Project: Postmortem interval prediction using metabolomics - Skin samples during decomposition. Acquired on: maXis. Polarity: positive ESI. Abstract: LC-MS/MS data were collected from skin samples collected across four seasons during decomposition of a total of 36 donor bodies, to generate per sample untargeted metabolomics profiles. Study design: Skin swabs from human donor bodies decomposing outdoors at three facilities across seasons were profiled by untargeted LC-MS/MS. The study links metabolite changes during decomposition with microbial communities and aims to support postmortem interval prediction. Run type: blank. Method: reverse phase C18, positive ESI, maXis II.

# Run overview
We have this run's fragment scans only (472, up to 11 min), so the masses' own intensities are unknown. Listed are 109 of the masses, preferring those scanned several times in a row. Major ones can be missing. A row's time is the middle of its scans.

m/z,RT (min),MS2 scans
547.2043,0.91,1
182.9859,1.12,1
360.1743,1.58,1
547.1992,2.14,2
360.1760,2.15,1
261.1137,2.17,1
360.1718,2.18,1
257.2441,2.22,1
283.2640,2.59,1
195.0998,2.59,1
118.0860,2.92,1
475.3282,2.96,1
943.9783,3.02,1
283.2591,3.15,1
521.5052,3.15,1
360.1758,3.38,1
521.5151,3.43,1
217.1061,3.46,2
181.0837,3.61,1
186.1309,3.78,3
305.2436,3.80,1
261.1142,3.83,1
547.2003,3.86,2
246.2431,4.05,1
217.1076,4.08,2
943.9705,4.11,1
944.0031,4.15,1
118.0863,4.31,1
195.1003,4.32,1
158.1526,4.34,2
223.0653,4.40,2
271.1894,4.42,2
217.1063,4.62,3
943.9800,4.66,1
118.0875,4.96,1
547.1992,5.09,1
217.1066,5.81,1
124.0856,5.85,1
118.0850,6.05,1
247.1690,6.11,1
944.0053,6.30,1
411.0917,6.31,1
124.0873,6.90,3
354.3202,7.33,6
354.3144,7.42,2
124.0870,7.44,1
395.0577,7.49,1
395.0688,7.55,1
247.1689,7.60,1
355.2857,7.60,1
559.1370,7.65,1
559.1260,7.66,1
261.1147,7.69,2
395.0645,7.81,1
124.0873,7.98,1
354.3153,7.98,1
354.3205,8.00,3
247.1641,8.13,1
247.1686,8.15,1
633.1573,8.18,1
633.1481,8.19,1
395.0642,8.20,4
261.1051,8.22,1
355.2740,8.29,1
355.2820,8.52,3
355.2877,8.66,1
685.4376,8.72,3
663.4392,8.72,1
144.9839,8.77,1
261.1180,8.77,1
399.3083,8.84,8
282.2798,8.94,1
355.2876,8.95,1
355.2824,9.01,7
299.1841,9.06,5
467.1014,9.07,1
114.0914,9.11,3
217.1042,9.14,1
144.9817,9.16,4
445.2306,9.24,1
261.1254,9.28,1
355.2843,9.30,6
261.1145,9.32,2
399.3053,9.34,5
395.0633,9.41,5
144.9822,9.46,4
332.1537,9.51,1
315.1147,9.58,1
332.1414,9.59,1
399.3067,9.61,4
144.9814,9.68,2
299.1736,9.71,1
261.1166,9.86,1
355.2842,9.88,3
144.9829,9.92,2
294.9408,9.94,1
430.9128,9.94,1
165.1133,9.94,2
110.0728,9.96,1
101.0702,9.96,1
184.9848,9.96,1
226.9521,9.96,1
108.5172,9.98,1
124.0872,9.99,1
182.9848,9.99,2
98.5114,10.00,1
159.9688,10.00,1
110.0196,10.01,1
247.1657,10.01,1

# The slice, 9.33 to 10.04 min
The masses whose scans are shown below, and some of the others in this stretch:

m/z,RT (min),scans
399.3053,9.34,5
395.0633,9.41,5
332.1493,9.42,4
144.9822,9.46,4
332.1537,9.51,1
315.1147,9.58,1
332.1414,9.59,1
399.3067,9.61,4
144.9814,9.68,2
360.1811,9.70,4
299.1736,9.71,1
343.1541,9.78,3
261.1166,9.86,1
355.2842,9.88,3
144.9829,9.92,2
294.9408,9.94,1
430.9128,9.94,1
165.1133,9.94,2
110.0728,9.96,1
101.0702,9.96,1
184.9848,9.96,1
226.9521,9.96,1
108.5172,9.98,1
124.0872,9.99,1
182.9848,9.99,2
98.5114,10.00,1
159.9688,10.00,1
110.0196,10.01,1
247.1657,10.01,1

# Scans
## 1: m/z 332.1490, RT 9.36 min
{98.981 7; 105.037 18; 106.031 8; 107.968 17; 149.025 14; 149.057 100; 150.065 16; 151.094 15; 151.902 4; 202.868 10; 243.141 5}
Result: The ion is C18H22NO5+. A better scan would help confirm this. Some main peaks are unassigned, so the spectrum may be mixed.

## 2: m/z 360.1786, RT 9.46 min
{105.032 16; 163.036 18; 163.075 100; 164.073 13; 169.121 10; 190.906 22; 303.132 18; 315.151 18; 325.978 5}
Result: The ion is C20H26NO5+. A better scan would help confirm this. (p = 0.95).
Chance of each structure for C20H22O5 [M+NH4]+:
- Di(propylene glycol) dibenzoate, CC(COCC(C)OC(=O)c1ccccc1)OC(=O)c1ccccc1 (22%)
- other (78%)

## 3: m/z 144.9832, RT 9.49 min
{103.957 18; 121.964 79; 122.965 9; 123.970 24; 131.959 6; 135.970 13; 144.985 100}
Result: Likely inorganic or metal-containing ion. (p = 0.80)

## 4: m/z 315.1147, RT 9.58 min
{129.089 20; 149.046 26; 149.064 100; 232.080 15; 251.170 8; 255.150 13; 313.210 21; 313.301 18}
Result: Ranked ion formulas (unconfirmed): C17H19N2O2S+, score 0.42. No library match.

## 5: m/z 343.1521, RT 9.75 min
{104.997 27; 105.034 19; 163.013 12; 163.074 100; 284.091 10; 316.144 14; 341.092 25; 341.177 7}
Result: [M+H]+ of C20H22O5, probably Di(propylene glycol) dibenzoate, CC(COCC(C)OC(=O)c1ccccc1)OC(=O)c1ccccc1. (p = 0.81).
Chance of each structure for C20H22O5 [M+H]+:
- Di(propylene glycol) dibenzoate, CC(COCC(C)OC(=O)c1ccccc1)OC(=O)c1ccccc1 (81%)
- other (19%)

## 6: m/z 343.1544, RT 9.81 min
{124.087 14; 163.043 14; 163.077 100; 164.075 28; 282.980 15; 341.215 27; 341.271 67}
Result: The ion is C20H23O5+. A better scan would help confirm this. Some main peaks are unassigned, so the spectrum may be mixed.

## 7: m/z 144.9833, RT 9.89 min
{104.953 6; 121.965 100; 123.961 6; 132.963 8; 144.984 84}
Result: The ion is C5H2N2NaS+. A better scan would help confirm this.

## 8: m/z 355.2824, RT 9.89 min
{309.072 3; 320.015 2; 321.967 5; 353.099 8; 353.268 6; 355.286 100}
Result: Ion formula probably C21H39O4+.

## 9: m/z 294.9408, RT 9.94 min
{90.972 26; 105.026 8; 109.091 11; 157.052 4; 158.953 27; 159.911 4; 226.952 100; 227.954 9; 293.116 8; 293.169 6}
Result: Likely salt cluster ion. (p = 0.80)

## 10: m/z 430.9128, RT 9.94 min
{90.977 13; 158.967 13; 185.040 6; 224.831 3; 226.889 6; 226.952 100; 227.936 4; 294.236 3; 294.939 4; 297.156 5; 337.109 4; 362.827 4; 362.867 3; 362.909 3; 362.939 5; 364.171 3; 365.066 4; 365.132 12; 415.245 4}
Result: Likely salt cluster ion. (p = 0.80)

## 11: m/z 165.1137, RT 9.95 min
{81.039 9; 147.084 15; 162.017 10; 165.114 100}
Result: The ion is C8H13N4+. A better scan would help confirm this.

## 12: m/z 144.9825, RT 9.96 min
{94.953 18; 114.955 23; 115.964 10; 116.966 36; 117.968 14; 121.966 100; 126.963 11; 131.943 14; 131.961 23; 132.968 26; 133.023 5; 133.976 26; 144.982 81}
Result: Ion formula probably C5H2N2NaS+. A better scan would help confirm this. Some main peaks are unassigned, so the spectrum may be mixed.

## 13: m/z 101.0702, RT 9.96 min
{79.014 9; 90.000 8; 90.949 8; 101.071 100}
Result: Ion formula probably C4H9N2O+.

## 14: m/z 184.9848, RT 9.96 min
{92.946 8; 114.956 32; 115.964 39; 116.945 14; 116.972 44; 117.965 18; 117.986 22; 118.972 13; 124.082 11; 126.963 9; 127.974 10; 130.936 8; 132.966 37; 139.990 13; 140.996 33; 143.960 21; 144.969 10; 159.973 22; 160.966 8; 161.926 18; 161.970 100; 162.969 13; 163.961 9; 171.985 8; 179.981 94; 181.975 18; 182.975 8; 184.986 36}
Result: Likely inorganic or metal-containing ion. A better scan would help confirm this. (p = 0.78)

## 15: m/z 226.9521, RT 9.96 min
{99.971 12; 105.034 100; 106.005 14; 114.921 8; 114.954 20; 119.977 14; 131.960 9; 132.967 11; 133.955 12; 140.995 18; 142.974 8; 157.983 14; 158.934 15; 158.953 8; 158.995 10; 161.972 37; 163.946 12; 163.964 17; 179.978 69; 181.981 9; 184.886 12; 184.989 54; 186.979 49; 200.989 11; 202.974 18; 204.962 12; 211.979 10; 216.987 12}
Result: Likely salt cluster ion. A better scan would help confirm this. (p = 0.78)

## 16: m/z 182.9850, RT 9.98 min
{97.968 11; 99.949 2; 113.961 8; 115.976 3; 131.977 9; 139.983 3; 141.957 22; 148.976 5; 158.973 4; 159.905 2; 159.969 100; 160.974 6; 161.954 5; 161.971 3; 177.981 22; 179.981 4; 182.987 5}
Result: Likely inorganic or metal-containing ion. (p = 0.80)

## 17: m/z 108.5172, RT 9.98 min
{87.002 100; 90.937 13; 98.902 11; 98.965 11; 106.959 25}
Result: Likely inorganic or metal-containing ion. A better scan would help confirm this. (p = 0.78)

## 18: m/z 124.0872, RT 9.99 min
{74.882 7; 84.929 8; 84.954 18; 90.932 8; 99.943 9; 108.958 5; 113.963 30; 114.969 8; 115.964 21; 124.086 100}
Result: Ion formula probably C6H10N3+. A better scan would help confirm this.

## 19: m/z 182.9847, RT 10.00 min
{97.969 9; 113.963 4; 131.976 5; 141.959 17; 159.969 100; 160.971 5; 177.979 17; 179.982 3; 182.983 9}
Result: Likely inorganic or metal-containing ion. (p = 0.80)

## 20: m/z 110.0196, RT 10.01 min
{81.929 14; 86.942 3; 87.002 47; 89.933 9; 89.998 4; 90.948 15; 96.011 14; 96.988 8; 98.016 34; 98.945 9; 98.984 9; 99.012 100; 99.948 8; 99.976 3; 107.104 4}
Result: Likely inorganic or metal-containing ion. A better scan would help confirm this. (p = 0.80)

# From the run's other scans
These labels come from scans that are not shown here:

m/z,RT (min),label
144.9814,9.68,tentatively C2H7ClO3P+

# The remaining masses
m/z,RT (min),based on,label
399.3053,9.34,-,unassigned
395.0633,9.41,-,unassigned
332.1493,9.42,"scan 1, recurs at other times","probably C18H22NO5+ (the spectrum may be mixed) (perhaps background, or a peak's tail)"
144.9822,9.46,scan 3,probably an inorganic or metal-containing ion
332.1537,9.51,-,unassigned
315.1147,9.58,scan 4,unassigned
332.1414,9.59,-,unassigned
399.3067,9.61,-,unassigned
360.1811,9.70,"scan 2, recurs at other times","probably C20H26NO5+ (perhaps background, or a peak's tail)"
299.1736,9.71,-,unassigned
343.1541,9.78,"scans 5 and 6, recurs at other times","likely Di(propylene glycol) dibenzoate, C20H22O5 [M+H]+, usually a lab contaminant (perhaps background, or a peak's tail)"
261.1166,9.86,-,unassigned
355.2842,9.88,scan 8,tentatively C21H39O4+
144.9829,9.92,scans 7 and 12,probably C5H2N2NaS+
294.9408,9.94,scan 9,probably a salt cluster ion
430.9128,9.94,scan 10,probably a salt cluster ion
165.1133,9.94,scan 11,probably C8H13N4+
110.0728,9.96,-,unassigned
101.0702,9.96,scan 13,tentatively C4H9N2O+
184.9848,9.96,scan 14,probably an inorganic or metal-containing ion
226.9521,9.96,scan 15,probably a salt cluster ion
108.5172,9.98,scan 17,probably an inorganic or metal-containing ion
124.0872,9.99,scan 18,tentatively C6H10N3+
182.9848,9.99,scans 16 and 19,probably an inorganic or metal-containing ion
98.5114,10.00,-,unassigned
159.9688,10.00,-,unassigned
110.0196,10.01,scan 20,probably an inorganic or metal-containing ion
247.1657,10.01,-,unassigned